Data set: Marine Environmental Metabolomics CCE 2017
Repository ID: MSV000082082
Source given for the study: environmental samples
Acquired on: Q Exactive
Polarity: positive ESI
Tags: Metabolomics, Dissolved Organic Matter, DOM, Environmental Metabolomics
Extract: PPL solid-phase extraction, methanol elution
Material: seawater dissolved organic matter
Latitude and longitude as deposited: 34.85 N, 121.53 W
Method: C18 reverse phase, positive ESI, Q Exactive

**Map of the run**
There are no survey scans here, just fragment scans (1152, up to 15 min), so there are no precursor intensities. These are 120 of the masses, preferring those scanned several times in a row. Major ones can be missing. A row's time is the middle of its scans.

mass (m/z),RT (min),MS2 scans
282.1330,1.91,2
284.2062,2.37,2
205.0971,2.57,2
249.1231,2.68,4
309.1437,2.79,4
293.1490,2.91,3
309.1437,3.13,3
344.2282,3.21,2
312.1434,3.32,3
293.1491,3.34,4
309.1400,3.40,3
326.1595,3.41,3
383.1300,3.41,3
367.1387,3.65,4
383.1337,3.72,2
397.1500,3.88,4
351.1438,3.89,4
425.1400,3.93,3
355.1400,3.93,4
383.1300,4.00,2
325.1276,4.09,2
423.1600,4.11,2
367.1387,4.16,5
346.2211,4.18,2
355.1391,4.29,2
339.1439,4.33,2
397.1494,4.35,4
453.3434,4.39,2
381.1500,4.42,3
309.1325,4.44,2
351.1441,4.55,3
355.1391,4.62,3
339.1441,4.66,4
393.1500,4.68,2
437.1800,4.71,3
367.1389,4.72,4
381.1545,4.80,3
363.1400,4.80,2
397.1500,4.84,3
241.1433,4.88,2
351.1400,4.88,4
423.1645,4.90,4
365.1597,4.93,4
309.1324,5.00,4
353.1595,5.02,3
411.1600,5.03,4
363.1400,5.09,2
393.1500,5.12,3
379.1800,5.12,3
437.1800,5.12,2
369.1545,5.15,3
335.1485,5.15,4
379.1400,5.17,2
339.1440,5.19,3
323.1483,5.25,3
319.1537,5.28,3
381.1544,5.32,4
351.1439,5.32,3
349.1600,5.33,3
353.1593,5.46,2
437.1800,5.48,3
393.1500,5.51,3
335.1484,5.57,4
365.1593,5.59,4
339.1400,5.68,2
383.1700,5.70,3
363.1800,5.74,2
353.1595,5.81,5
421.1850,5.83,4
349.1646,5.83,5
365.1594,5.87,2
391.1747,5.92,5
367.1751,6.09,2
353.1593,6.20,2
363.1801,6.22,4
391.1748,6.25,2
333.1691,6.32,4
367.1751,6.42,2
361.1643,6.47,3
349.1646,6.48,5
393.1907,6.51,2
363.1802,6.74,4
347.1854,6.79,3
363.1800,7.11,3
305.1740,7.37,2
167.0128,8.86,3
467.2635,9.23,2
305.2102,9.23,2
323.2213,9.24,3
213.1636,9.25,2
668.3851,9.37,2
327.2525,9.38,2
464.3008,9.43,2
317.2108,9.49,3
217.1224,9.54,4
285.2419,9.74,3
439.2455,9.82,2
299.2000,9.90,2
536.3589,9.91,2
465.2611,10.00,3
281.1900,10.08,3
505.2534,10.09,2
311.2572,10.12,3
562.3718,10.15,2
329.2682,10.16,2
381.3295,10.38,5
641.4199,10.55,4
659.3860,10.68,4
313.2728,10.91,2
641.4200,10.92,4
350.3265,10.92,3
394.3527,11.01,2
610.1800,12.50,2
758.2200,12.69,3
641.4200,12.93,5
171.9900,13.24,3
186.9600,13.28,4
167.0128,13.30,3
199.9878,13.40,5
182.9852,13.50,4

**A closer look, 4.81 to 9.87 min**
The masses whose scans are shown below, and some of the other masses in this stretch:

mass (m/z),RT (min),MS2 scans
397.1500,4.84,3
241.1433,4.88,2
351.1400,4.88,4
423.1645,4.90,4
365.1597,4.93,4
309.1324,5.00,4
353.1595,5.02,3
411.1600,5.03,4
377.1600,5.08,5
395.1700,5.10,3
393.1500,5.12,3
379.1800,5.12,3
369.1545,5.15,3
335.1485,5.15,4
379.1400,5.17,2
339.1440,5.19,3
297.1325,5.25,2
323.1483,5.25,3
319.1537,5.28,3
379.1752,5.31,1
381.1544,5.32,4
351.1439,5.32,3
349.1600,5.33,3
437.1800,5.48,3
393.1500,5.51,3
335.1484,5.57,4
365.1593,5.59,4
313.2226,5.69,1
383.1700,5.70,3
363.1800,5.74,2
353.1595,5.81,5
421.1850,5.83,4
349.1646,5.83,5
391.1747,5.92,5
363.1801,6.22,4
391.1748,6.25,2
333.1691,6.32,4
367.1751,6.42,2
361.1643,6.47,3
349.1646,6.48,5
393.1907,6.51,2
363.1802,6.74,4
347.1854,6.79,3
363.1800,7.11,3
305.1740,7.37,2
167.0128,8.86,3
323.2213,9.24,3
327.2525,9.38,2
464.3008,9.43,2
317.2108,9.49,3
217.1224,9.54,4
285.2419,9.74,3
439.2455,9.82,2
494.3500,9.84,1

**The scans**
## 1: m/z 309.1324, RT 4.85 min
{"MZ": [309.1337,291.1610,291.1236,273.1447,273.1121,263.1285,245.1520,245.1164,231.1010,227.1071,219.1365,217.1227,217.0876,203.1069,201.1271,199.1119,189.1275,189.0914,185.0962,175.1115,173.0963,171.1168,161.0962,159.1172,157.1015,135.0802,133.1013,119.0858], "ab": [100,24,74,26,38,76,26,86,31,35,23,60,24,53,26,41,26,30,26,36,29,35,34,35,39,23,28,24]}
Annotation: Likely formula C16H20O6 ([M+H]+, ion C16H21O6+).
Assigned peaks:
119.0858 = C9H11+
133.1013 = C10H13+
135.0802 = C9H11O+
157.1015 = C12H13+
159.1172 = C12H15+
161.0962 = C11H13O+
171.1168 = C13H15+
173.0963 = C12H13O+
175.1115 = C12H15O+
185.0962 = C13H13O+
189.0914 = C12H13O2+
189.1275 = C13H17O+
199.1119 = C14H15O+
201.1271 = C14H17O+
203.1069 = C13H15O2+
217.1227 = C14H17O2+ (loss of C2H4O4)
227.1071 = C15H15O2+
231.1010 = C14H15O3+ (loss of C2H6O3)
245.1164 = C15H17O3+ (loss of CH2O2 + H2O)
263.1285 = C15H19O4+ (loss of CH2O2)
273.1121 = C16H17O4+ (loss of 2 H2O)
291.1236 = C16H19O5+ (loss of H2O)
309.1337 = C16H21O6+ (precursor)

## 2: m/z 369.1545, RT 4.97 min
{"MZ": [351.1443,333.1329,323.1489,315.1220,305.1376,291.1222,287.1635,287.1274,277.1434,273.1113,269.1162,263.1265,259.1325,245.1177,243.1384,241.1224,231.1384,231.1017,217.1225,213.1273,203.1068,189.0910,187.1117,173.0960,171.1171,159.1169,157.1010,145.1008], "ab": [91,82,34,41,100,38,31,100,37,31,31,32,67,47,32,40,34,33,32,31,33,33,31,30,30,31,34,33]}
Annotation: Likely formula C18H24O8 ([M+H]+, ion C18H25O8+).
Assigned peaks:
157.1010 = C12H13+
159.1169 = C12H15+
171.1171 = C13H15+
173.0960 = C12H13O+
187.1117 = C13H15O+
189.0910 = C12H13O2+
203.1068 = C13H15O2+
213.1273 = C15H17O+
217.1225 = C14H17O2+
231.1017 = C14H15O3+
231.1384 = C15H19O2+
241.1224 = C16H17O2+
243.1384 = C16H19O2+
245.1177 = C15H17O3+
259.1325 = C16H19O3+
273.1113 = C16H17O4+
277.1434 = C16H21O4+ (loss of C2H4O4)
287.1274 = C17H19O4+
291.1222 = C16H19O5+ (loss of C2H6O3)
305.1376 = C17H21O5+ (loss of CH2O2 + H2O)
315.1220 = C18H19O5+ (loss of 3 H2O)
323.1489 = C17H23O6+ (loss of CH2O2)
333.1329 = C18H21O6+ (loss of 2 H2O)
351.1443 = C18H23O7+ (loss of H2O)

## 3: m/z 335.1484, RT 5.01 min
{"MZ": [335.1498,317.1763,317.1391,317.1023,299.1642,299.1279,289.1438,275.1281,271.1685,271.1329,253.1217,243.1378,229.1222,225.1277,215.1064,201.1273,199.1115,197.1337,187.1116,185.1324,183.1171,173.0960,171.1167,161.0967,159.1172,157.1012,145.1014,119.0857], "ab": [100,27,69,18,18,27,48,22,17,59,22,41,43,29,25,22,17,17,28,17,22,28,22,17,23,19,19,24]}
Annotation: Ion formula C18H23O6+; adduct and structure open.
Assigned peaks:
119.0857 = C9H11+
157.1012 = C12H13+
159.1172 = C12H15+
161.0967 = C11H13O+
171.1167 = C13H15+
173.0960 = C12H13O+
183.1171 = C14H15+
185.1324 = C14H17+
187.1116 = C13H15O+
199.1115 = C14H15O+
201.1273 = C14H17O+
215.1064 = C14H15O2+
225.1277 = C16H17O+
229.1222 = C15H17O2+
243.1378 = C16H19O2+ (loss of C2H4O4)
253.1217 = C17H17O2+
271.1329 = C17H19O3+ (loss of CH2O2 + H2O)
275.1281 = C16H19O4+ (loss of C2H4O2)
289.1438 = C17H21O4+ (loss of CH2O2)
299.1279 = C18H19O4+ (loss of 2 H2O)
317.1391 = C18H21O5+ (loss of H2O)
335.1498 = C18H23O6+ (precursor)

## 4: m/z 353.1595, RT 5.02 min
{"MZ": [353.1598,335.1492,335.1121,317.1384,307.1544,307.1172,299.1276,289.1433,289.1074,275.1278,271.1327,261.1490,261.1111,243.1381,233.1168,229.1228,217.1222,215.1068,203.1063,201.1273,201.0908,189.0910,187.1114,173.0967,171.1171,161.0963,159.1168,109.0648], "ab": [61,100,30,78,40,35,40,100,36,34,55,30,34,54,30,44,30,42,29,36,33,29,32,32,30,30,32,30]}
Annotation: Likely formula C18H24O7 ([M+H]+, ion C18H25O7+).
Assigned peaks:
109.0648 = C7H9O+
159.1168 = C12H15+
161.0963 = C11H13O+
171.1171 = C13H15+
173.0967 = C12H13O+
187.1114 = C13H15O+
189.0910 = C12H13O2+
201.0908 = C13H13O2+
201.1273 = C14H17O+
203.1063 = C13H15O2+
215.1068 = C14H15O2+
217.1222 = C14H17O2+
229.1228 = C15H17O2+
233.1168 = C14H17O3+
243.1381 = C16H19O2+
261.1490 = C16H21O3+ (loss of C2H4O4)
271.1327 = C17H19O3+
275.1278 = C16H19O4+ (loss of C2H6O3)
289.1074 = C16H17O5+
289.1433 = C17H21O4+ (loss of CH2O2 + H2O)
299.1276 = C18H19O4+ (loss of 3 H2O)
307.1172 = C16H19O6+ (loss of C2H6O)
307.1544 = C17H23O5+ (loss of CH2O2)
317.1384 = C18H21O5+ (loss of 2 H2O)
335.1492 = C18H23O6+ (loss of H2O)
353.1598 = C18H25O7+ (precursor)

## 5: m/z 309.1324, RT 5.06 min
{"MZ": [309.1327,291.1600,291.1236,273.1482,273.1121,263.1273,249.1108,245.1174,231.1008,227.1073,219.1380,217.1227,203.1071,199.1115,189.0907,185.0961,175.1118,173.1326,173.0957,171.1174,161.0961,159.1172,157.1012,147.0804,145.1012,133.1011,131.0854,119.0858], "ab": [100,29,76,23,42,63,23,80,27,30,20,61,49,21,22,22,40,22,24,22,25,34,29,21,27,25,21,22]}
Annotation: Ion formula C16H21O6+; adduct and structure open.
Assigned peaks:
119.0858 = C9H11+
131.0854 = C10H11+
133.1011 = C10H13+
147.0804 = C10H11O+
157.1012 = C12H13+
159.1172 = C12H15+
161.0961 = C11H13O+
171.1174 = C13H15+
173.0957 = C12H13O+
173.1326 = C13H17+
175.1118 = C12H15O+
185.0961 = C13H13O+
189.0907 = C12H13O2+
199.1115 = C14H15O+
203.1071 = C13H15O2+
217.1227 = C14H17O2+ (loss of C2H4O4)
219.1380 = C14H19O2+ (loss of C2H2O4)
227.1073 = C15H15O2+
231.1008 = C14H15O3+ (loss of C2H6O3)
245.1174 = C15H17O3+ (loss of CH2O2 + H2O)
263.1273 = C15H19O4+ (loss of CH2O2)
273.1121 = C16H17O4+ (loss of 2 H2O)
291.1236 = C16H19O5+ (loss of H2O)
309.1327 = C16H21O6+ (precursor)

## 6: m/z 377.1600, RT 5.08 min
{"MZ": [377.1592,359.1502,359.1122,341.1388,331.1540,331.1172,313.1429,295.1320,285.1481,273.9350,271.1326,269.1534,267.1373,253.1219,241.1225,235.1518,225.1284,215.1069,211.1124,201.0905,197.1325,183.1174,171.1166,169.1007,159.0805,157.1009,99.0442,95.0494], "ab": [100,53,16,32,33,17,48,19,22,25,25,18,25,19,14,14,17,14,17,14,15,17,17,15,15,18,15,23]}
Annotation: Ion formula C20H25O7+; adduct and structure open.
Assigned peaks:
95.0494 = C6H7O+
99.0442 = C5H7O2+
157.1009 = C12H13+
159.0805 = C11H11O+
169.1007 = C13H13+
171.1166 = C13H15+
183.1174 = C14H15+
197.1325 = C15H17+
201.0905 = C13H13O2+
211.1124 = C15H15O+
215.1069 = C14H15O2+
225.1284 = C16H17O+
241.1225 = C16H17O2+
253.1219 = C17H17O2+
267.1373 = C18H19O2+
269.1534 = C18H21O2+
271.1326 = C17H19O3+
285.1481 = C18H21O3+ (loss of C2H4O4)
295.1320 = C19H19O3+
313.1429 = C19H21O4+ (loss of CH2O2 + H2O)
331.1172 = C18H19O6+ (loss of C2H6O)
331.1540 = C19H23O5+ (loss of CH2O2)
341.1388 = C20H21O5+ (loss of 2 H2O)
359.1502 = C20H23O6+ (loss of H2O)
377.1592 = C20H25O7+ (precursor)

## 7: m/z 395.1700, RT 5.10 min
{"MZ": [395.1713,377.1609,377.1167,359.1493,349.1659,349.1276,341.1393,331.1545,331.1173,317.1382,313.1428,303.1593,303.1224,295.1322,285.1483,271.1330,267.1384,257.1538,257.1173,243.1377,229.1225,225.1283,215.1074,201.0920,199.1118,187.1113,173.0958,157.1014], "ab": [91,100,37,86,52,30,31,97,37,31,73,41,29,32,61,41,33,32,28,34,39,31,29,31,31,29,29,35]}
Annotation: Likely formula C20H26O8 ([M+H]+, ion C20H27O8+).
Assigned peaks:
157.1014 = C12H13+
173.0958 = C12H13O+
187.1113 = C13H15O+
199.1118 = C14H15O+
201.0920 = C13H13O2+
215.1074 = C14H15O2+
225.1283 = C16H17O+
229.1225 = C15H17O2+
243.1377 = C16H19O2+
257.1173 = C16H17O3+
257.1538 = C17H21O2+
267.1384 = C18H19O2+
271.1330 = C17H19O3+
285.1483 = C18H21O3+
295.1322 = C19H19O3+
303.1224 = C17H19O5+ (loss of C3H8O3)
303.1593 = C18H23O4+ (loss of C2H4O4)
313.1428 = C19H21O4+
317.1382 = C18H21O5+ (loss of C2H6O3)
331.1173 = C18H19O6+
331.1545 = C19H23O5+ (loss of CH2O2 + H2O)
341.1393 = C20H21O5+ (loss of 3 H2O)
349.1276 = C18H21O7+ (loss of C2H6O)
349.1659 = C19H25O6+ (loss of CH2O2)
359.1493 = C20H23O6+ (loss of 2 H2O)
377.1609 = C20H25O7+ (loss of H2O)
395.1713 = C20H27O8+ (precursor)

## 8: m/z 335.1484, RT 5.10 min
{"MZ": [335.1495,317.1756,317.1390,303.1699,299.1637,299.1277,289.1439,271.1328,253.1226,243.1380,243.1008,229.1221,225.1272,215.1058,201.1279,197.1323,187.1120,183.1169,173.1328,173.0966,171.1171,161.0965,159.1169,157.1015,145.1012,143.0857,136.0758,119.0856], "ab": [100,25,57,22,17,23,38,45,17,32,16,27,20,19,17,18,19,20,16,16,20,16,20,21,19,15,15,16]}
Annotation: Ion formula C18H23O6+; adduct and structure open.
Assigned peaks:
119.0856 = C9H11+
143.0857 = C11H11+
157.1015 = C12H13+
159.1169 = C12H15+
161.0965 = C11H13O+
171.1171 = C13H15+
173.0966 = C12H13O+
173.1328 = C13H17+
183.1169 = C14H15+
187.1120 = C13H15O+
197.1323 = C15H17+
201.1279 = C14H17O+
215.1058 = C14H15O2+
225.1272 = C16H17O+
229.1221 = C15H17O2+
243.1008 = C15H15O3+ (loss of C3H8O3)
243.1380 = C16H19O2+ (loss of C2H4O4)
253.1226 = C17H17O2+
271.1328 = C17H19O3+ (loss of CH2O2 + H2O)
289.1439 = C17H21O4+ (loss of CH2O2)
299.1277 = C18H19O4+ (loss of 2 H2O)
317.1390 = C18H21O5+ (loss of H2O)
335.1495 = C18H23O6+ (precursor)

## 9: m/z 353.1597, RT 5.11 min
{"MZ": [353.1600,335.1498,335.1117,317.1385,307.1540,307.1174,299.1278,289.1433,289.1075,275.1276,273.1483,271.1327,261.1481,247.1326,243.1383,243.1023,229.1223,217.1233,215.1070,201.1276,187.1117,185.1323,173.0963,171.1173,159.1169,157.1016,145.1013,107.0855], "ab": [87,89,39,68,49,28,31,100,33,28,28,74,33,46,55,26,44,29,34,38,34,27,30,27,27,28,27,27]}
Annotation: Likely formula C18H24O7 ([M+H]+, ion C18H25O7+).
Assigned peaks:
107.0855 = C8H11+
157.1016 = C12H13+
159.1169 = C12H15+
171.1173 = C13H15+
173.0963 = C12H13O+
185.1323 = C14H17+
187.1117 = C13H15O+
201.1276 = C14H17O+
215.1070 = C14H15O2+
217.1233 = C14H17O2+
229.1223 = C15H17O2+
243.1023 = C15H15O3+
243.1383 = C16H19O2+
247.1326 = C15H19O3+
261.1481 = C16H21O3+ (loss of C2H4O4)
271.1327 = C17H19O3+
273.1483 = C17H21O3+ (loss of CH4O4)
275.1276 = C16H19O4+ (loss of C2H6O3)
289.1075 = C16H17O5+
289.1433 = C17H21O4+ (loss of CH2O2 + H2O)
299.1278 = C18H19O4+ (loss of 3 H2O)
307.1174 = C16H19O6+ (loss of C2H6O)
307.1540 = C17H23O5+ (loss of CH2O2)
317.1385 = C18H21O5+ (loss of 2 H2O)
335.1498 = C18H23O6+ (loss of H2O)
353.1600 = C18H25O7+ (precursor)

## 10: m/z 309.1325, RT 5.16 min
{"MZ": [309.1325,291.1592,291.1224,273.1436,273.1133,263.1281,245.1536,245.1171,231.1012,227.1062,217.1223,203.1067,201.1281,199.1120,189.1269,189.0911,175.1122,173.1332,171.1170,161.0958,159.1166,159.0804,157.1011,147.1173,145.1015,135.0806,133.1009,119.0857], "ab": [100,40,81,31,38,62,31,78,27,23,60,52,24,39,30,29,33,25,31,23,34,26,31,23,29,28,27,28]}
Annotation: Ion formula C16H21O6+; adduct and structure open.
Assigned peaks:
119.0857 = C9H11+
133.1009 = C10H13+
135.0806 = C9H11O+
147.1173 = C11H15+
157.1011 = C12H13+
159.0804 = C11H11O+
159.1166 = C12H15+
161.0958 = C11H13O+
171.1170 = C13H15+
173.1332 = C13H17+
175.1122 = C12H15O+
189.0911 = C12H13O2+
189.1269 = C13H17O+
199.1120 = C14H15O+
201.1281 = C14H17O+
203.1067 = C13H15O2+
217.1223 = C14H17O2+ (loss of C2H4O4)
227.1062 = C15H15O2+
231.1012 = C14H15O3+ (loss of C2H6O3)
245.1171 = C15H17O3+ (loss of CH2O2 + H2O)
263.1281 = C15H19O4+ (loss of CH2O2)
273.1133 = C16H17O4+ (loss of 2 H2O)
291.1224 = C16H19O5+ (loss of H2O)
309.1325 = C16H21O6+ (precursor)

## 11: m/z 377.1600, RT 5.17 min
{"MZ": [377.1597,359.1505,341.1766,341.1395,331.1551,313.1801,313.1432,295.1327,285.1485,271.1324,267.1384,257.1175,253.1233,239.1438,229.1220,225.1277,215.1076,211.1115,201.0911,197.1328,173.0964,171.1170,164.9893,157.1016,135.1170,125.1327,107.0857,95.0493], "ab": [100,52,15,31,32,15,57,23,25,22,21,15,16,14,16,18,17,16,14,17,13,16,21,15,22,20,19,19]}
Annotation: Ion formula C20H25O7+; adduct and structure open.
Assigned peaks:
95.0493 = C6H7O+
107.0857 = C8H11+
125.1327 = C9H17+
135.1170 = C10H15+
157.1016 = C12H13+
171.1170 = C13H15+
173.0964 = C12H13O+
197.1328 = C15H17+
201.0911 = C13H13O2+
211.1115 = C15H15O+
215.1076 = C14H15O2+
225.1277 = C16H17O+
229.1220 = C15H17O2+
239.1438 = C17H19O+
253.1233 = C17H17O2+
257.1175 = C16H17O3+
267.1384 = C18H19O2+
271.1324 = C17H19O3+
285.1485 = C18H21O3+ (loss of C2H4O4)
295.1327 = C19H19O3+
313.1432 = C19H21O4+ (loss of CH2O2 + H2O)
331.1551 = C19H23O5+ (loss of CH2O2)
341.1395 = C20H21O5+ (loss of 2 H2O)
377.1597 = C20H25O7+ (precursor)

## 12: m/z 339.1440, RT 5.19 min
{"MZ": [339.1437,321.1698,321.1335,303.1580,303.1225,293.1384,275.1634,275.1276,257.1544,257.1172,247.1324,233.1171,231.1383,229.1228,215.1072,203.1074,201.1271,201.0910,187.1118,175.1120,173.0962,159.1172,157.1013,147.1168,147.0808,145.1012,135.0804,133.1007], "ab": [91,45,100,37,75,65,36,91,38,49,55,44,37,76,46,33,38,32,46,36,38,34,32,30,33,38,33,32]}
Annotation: Likely formula C17H22O7 ([M+H]+, ion C17H23O7+).
Assigned peaks:
133.1007 = C10H13+
135.0804 = C9H11O+
147.0808 = C10H11O+
147.1168 = C11H15+
157.1013 = C12H13+
159.1172 = C12H15+
173.0962 = C12H13O+
175.1120 = C12H15O+
187.1118 = C13H15O+
201.0910 = C13H13O2+
201.1271 = C14H17O+
203.1074 = C13H15O2+
215.1072 = C14H15O2+
229.1228 = C15H17O2+
231.1383 = C15H19O2+
233.1171 = C14H17O3+
247.1324 = C15H19O3+ (loss of C2H4O4)
257.1172 = C16H17O3+
275.1276 = C16H19O4+ (loss of CH2O2 + H2O)
293.1384 = C16H21O5+ (loss of CH2O2)
303.1225 = C17H19O5+ (loss of 2 H2O)
321.1335 = C17H21O6+ (loss of H2O)
339.1437 = C17H23O7+ (precursor)

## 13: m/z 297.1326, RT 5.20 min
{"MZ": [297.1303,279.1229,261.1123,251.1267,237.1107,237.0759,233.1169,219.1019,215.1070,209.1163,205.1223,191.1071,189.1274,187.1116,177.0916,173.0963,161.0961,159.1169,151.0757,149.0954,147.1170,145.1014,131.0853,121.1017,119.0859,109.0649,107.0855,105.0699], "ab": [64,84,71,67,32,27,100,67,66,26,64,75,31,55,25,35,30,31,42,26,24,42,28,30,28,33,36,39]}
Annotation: Level 3: related to the [M+H]+ ion of Burrodin, C=C1C(=O)OC2CC(C)C3C(O)CC(=O)C3(C)CC12, with +O2 (+31.9898 Da). Likely C15H20O6, observed as [M+H]+. The link is tentative.
Assigned peaks:
105.0699 = C8H9+
107.0855 = C8H11+
109.0649 = C7H9O+
119.0859 = C9H11+
121.1017 = C9H13+
131.0853 = C10H11+
147.1170 = C11H15+
149.0954 = C10H13O+
151.0757 = C9H11O2+
159.1169 = C12H15+
173.0963 = C12H13O+
177.0916 = C11H13O2+
187.1116 = C13H15O+
191.1071 = C12H15O2+
205.1223 = C13H17O2+ (loss of C2H4O4)
209.1163 = C12H17O3+ (loss of C3H4O3)
215.1070 = C14H15O2+
219.1019 = C13H15O3+ (loss of C2H6O3)
233.1169 = C14H17O3+ (loss of CH2O2 + H2O)
261.1123 = C15H17O4+ (loss of 2 H2O)
279.1229 = C15H19O5+ (loss of H2O)
297.1303 = C15H21O6+ (precursor)

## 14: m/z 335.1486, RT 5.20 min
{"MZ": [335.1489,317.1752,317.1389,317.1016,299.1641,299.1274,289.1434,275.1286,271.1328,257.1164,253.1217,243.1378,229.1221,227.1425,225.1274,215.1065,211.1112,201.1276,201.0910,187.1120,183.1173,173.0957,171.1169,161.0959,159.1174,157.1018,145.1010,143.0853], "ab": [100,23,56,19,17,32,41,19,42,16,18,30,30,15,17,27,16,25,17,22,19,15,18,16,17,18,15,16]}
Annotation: Ion formula C18H23O6+; adduct and structure open.
Assigned peaks:
143.0853 = C11H11+
157.1018 = C12H13+
159.1174 = C12H15+
161.0959 = C11H13O+
171.1169 = C13H15+
173.0957 = C12H13O+
183.1173 = C14H15+
187.1120 = C13H15O+
201.0910 = C13H13O2+
201.1276 = C14H17O+
211.1112 = C15H15O+
215.1065 = C14H15O2+
225.1274 = C16H17O+
227.1425 = C16H19O+
229.1221 = C15H17O2+
243.1378 = C16H19O2+ (loss of C2H4O4)
253.1217 = C17H17O2+
257.1164 = C16H17O3+ (loss of C2H6O3)
271.1328 = C17H19O3+ (loss of CH2O2 + H2O)
275.1286 = C16H19O4+ (loss of C2H4O2)
289.1434 = C17H21O4+ (loss of CH2O2)
299.1274 = C18H19O4+ (loss of 2 H2O)
317.1389 = C18H21O5+ (loss of H2O)
335.1489 = C18H23O6+ (precursor)

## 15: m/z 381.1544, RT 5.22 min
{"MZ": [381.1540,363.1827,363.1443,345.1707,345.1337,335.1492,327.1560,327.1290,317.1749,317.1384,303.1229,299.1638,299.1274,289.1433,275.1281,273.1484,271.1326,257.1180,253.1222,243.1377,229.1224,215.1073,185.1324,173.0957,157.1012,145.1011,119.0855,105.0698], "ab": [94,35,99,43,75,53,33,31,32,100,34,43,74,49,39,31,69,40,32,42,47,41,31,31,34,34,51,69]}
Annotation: Likely formula C19H24O8 ([M+H]+, ion C19H25O8+).
Assigned peaks:
105.0698 = C8H9+
119.0855 = C9H11+
157.1012 = C12H13+
173.0957 = C12H13O+
185.1324 = C14H17+
215.1073 = C14H15O2+
229.1224 = C15H17O2+
243.1377 = C16H19O2+
253.1222 = C17H17O2+
257.1180 = C16H17O3+
271.1326 = C17H19O3+
273.1484 = C17H21O3+
275.1281 = C16H19O4+
289.1433 = C17H21O4+ (loss of C2H4O4)
299.1274 = C18H19O4+
303.1229 = C17H19O5+ (loss of C2H6O3)
317.1384 = C18H21O5+ (loss of CH2O2 + H2O)
335.1492 = C18H23O6+ (loss of CH2O2)
345.1337 = C19H21O6+ (loss of 2 H2O)
363.1443 = C19H23O7+ (loss of H2O)
381.1540 = C19H25O8+ (precursor)

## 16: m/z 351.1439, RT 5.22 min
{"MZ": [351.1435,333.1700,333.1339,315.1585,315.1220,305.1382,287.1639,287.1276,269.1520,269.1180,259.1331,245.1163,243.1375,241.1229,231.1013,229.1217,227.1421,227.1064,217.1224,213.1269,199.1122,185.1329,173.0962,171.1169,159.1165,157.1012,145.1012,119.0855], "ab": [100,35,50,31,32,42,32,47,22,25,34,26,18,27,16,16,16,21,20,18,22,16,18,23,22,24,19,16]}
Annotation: Ion formula C18H23O7+; adduct and structure open.
Assigned peaks:
119.0855 = C9H11+
157.1012 = C12H13+
159.1165 = C12H15+
171.1169 = C13H15+
173.0962 = C12H13O+
185.1329 = C14H17+
199.1122 = C14H15O+
213.1269 = C15H17O+
217.1224 = C14H17O2+
227.1064 = C15H15O2+
229.1217 = C15H17O2+
231.1013 = C14H15O3+
241.1229 = C16H17O2+
243.1375 = C16H19O2+
259.1331 = C16H19O3+ (loss of C2H4O4)
269.1180 = C17H17O3+
287.1276 = C17H19O4+ (loss of CH2O2 + H2O)
305.1382 = C17H21O5+ (loss of CH2O2)
315.1220 = C18H19O5+ (loss of 2 H2O)
333.1339 = C18H21O6+ (loss of H2O)
351.1435 = C18H23O7+ (precursor)

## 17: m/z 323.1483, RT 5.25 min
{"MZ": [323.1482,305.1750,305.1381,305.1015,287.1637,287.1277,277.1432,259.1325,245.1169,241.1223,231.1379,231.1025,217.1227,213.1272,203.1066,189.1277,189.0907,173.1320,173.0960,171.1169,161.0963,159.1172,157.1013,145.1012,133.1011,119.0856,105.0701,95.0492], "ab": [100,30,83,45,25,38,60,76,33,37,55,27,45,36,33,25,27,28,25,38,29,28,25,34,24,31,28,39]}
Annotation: Ion formula C17H23O6+; adduct and structure open.
Assigned peaks:
95.0492 = C6H7O+
105.0701 = C8H9+
119.0856 = C9H11+
133.1011 = C10H13+
157.1013 = C12H13+
159.1172 = C12H15+
161.0963 = C11H13O+
171.1169 = C13H15+
173.0960 = C12H13O+
173.1320 = C13H17+
189.0907 = C12H13O2+
189.1277 = C13H17O+
203.1066 = C13H15O2+
213.1272 = C15H17O+
217.1227 = C14H17O2+
231.1025 = C14H15O3+ (loss of C3H8O3)
231.1379 = C15H19O2+ (loss of C2H4O4)
241.1223 = C16H17O2+
245.1169 = C15H17O3+ (loss of C2H6O3)
259.1325 = C16H19O3+ (loss of CH2O2 + H2O)
277.1432 = C16H21O4+ (loss of CH2O2)
287.1277 = C17H19O4+ (loss of 2 H2O)
305.1381 = C17H21O5+ (loss of H2O)
323.1482 = C17H23O6+ (precursor)

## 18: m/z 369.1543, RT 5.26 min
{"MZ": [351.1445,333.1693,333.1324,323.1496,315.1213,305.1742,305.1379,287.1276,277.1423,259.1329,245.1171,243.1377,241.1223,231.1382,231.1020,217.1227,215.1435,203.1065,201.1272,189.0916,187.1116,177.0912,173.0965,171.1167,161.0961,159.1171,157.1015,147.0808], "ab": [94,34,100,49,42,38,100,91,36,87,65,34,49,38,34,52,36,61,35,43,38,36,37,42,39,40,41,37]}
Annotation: Likely formula C18H24O8 ([M+H]+, ion C18H25O8+).
Assigned peaks:
147.0808 = C10H11O+
157.1015 = C12H13+
159.1171 = C12H15+
161.0961 = C11H13O+
171.1167 = C13H15+
173.0965 = C12H13O+
177.0912 = C11H13O2+
187.1116 = C13H15O+
189.0916 = C12H13O2+
201.1272 = C14H17O+
203.1065 = C13H15O2+
215.1435 = C15H19O+
217.1227 = C14H17O2+
231.1020 = C14H15O3+
231.1382 = C15H19O2+
241.1223 = C16H17O2+
243.1377 = C16H19O2+
245.1171 = C15H17O3+
259.1329 = C16H19O3+
287.1276 = C17H19O4+
305.1379 = C17H21O5+ (loss of CH2O2 + H2O)
323.1496 = C17H23O6+ (loss of CH2O2)
333.1324 = C18H21O6+ (loss of 2 H2O)
351.1445 = C18H23O7+ (loss of H2O)

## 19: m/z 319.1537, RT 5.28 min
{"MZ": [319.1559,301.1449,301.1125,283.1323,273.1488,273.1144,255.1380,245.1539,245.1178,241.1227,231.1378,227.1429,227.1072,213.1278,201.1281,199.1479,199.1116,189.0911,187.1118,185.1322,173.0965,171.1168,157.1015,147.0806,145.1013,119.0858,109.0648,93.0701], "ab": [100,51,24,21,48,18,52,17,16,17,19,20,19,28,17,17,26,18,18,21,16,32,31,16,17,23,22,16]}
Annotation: Ion formula C18H23O5+; adduct and structure open.
Assigned peaks:
93.0701 = C7H9+
109.0648 = C7H9O+
119.0858 = C9H11+
147.0806 = C10H11O+
157.1015 = C12H13+
171.1168 = C13H15+
173.0965 = C12H13O+
185.1322 = C14H17+
187.1118 = C13H15O+
189.0911 = C12H13O2+
199.1116 = C14H15O+
199.1479 = C15H19+
201.1281 = C14H17O+
213.1278 = C15H17O+
227.1072 = C15H15O2+ (loss of C3H8O3)
227.1429 = C16H19O+ (loss of C2H4O4)
231.1378 = C15H19O2+ (loss of C3H4O3)
241.1227 = C16H17O2+ (loss of C2H6O3)
245.1178 = C15H17O3+ (loss of C3H6O2)
245.1539 = C16H21O2+ (loss of C2H2O3)
255.1380 = C17H19O2+ (loss of CH2O2 + H2O)
273.1488 = C17H21O3+ (loss of CH2O2)
283.1323 = C18H19O3+ (loss of 2 H2O)
319.1559 = C18H23O5+ (precursor)

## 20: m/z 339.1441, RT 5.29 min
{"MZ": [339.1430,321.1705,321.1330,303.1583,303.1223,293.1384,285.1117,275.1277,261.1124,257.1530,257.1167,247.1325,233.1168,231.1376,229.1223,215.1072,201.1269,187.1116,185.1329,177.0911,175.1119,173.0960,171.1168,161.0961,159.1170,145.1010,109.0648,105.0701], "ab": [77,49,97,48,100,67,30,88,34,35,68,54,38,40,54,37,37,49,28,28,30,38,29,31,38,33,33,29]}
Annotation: Likely formula C17H22O7 ([M+H]+, ion C17H23O7+).
Assigned peaks:
105.0701 = C8H9+
109.0648 = C7H9O+
159.1170 = C12H15+
161.0961 = C11H13O+
171.1168 = C13H15+
173.0960 = C12H13O+
175.1119 = C12H15O+
177.0911 = C11H13O2+
185.1329 = C14H17+
187.1116 = C13H15O+
201.1269 = C14H17O+
215.1072 = C14H15O2+
229.1223 = C15H17O2+
231.1376 = C15H19O2+
233.1168 = C14H17O3+
247.1325 = C15H19O3+ (loss of C2H4O4)
257.1167 = C16H17O3+
261.1124 = C15H17O4+ (loss of C2H6O3)
275.1277 = C16H19O4+ (loss of CH2O2 + H2O)
285.1117 = C17H17O4+ (loss of 3 H2O)
293.1384 = C16H21O5+ (loss of CH2O2)
303.1223 = C17H19O5+ (loss of 2 H2O)
321.1330 = C17H21O6+ (loss of H2O)
339.1430 = C17H23O7+ (precursor)

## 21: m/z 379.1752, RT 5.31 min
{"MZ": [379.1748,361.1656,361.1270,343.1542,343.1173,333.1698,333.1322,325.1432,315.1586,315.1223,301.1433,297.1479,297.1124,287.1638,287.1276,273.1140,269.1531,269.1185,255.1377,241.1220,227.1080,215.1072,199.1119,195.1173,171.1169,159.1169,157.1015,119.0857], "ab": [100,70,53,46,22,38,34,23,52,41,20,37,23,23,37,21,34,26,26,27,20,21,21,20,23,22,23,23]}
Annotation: Likely formula C20H26O7 ([M+H]+, ion C20H27O7+).
Assigned peaks:
119.0857 = C9H11+
157.1015 = C12H13+
159.1169 = C12H15+
171.1169 = C13H15+
195.1173 = C15H15+
199.1119 = C14H15O+
215.1072 = C14H15O2+
241.1220 = C16H17O2+
255.1377 = C17H19O2+
269.1531 = C18H21O2+
287.1276 = C17H19O4+ (loss of C3H8O3)
287.1638 = C18H23O3+ (loss of C2H4O4)
297.1124 = C18H17O4+
297.1479 = C19H21O3+
301.1433 = C18H21O4+ (loss of C2H6O3)
315.1223 = C18H19O5+
315.1586 = C19H23O4+ (loss of CH2O2 + H2O)
325.1432 = C20H21O4+ (loss of 3 H2O)
333.1322 = C18H21O6+ (loss of C2H6O)
333.1698 = C19H25O5+ (loss of CH2O2)
343.1542 = C20H23O5+ (loss of 2 H2O)
361.1656 = C20H25O6+ (loss of H2O)
379.1748 = C20H27O7+ (precursor)

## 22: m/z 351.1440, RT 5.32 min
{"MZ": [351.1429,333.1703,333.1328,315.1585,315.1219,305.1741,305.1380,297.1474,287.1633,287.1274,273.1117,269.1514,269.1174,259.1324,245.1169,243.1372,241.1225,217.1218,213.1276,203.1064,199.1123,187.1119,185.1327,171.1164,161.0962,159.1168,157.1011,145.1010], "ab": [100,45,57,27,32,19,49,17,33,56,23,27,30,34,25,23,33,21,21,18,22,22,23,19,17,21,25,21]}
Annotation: Ion formula C18H23O7+; adduct and structure open.
Assigned peaks:
157.1011 = C12H13+
159.1168 = C12H15+
161.0962 = C11H13O+
171.1164 = C13H15+
185.1327 = C14H17+
187.1119 = C13H15O+
199.1123 = C14H15O+
203.1064 = C13H15O2+
213.1276 = C15H17O+
217.1218 = C14H17O2+
241.1225 = C16H17O2+
243.1372 = C16H19O2+
245.1169 = C15H17O3+
259.1324 = C16H19O3+ (loss of C2H4O4)
269.1174 = C17H17O3+
273.1117 = C16H17O4+ (loss of C2H6O3)
287.1274 = C17H19O4+ (loss of CH2O2 + H2O)
305.1380 = C17H21O5+ (loss of CH2O2)
315.1219 = C18H19O5+ (loss of 2 H2O)
333.1328 = C18H21O6+ (loss of H2O)
351.1429 = C18H23O7+ (precursor)

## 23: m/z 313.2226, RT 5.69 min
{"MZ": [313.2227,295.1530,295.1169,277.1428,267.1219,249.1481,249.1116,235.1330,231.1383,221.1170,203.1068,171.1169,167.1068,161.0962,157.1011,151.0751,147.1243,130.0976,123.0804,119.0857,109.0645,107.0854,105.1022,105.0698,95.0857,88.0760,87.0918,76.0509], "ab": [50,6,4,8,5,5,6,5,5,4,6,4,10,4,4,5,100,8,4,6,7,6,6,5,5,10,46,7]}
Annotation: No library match. Formula candidates: C15H29N4O3+ 0.09. Fragments with one fitting formula: 147.1243 C5H15N4O+, 130.0976 C5H12N3O+, 109.0645 C7H9O+, 107.0854 C8H11+, 105.1022 C4H13N2O+, 105.0698 C8H9+, 88.0760 C4H10NO+, 87.0918 C4H11N2+.

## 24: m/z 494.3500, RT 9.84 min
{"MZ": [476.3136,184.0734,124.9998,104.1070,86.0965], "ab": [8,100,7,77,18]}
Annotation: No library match. No formula scored well. Fragments with one fitting formula: 104.1070 C5H14NO+, 86.0965 C5H12N+. Often a marker: 104.1070 (choline); isomers are possible.

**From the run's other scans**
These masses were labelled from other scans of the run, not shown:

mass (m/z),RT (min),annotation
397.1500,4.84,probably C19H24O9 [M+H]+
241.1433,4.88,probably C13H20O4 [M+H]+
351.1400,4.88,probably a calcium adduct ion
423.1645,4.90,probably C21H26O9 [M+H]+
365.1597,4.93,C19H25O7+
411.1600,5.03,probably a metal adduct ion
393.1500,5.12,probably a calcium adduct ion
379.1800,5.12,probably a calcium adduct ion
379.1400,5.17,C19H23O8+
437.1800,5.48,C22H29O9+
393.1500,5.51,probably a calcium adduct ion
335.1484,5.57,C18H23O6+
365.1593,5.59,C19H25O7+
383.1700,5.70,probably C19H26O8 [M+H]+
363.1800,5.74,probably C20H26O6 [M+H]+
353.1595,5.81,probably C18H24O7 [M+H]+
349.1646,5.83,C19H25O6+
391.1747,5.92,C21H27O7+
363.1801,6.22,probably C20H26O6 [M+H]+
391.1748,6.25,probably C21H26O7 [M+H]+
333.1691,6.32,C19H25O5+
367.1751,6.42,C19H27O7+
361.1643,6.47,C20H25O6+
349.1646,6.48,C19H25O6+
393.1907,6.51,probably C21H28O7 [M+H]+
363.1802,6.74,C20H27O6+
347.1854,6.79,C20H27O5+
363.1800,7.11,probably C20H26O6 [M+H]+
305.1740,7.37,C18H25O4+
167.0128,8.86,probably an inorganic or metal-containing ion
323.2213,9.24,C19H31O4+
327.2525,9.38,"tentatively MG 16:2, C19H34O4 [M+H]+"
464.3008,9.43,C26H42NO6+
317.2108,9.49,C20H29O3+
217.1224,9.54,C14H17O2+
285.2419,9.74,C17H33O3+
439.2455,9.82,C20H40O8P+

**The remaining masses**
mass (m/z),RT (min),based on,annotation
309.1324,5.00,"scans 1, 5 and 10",probably C16H20O6 [M+H]+
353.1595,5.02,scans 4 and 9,probably C18H24O7 [M+H]+
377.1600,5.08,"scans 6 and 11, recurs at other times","C20H25O7+ (perhaps background, or a peak's tail)"
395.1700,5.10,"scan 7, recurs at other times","probably C20H26O8 [M+H]+ (perhaps background, or a peak's tail)"
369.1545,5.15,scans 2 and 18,probably C18H24O8 [M+H]+
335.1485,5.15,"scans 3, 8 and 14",C18H23O6+
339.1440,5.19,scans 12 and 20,probably C17H22O7 [M+H]+
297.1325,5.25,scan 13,probably C15H20O6 [M+H]+
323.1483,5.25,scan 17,C17H23O6+
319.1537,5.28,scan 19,C18H23O5+
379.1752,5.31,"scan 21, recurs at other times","probably C20H26O7 [M+H]+ (perhaps background, or a peak's tail)"
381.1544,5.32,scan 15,probably C19H24O8 [M+H]+
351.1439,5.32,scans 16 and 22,C18H23O7+
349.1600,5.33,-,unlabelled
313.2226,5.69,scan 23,unlabelled
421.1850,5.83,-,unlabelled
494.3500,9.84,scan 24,unlabelled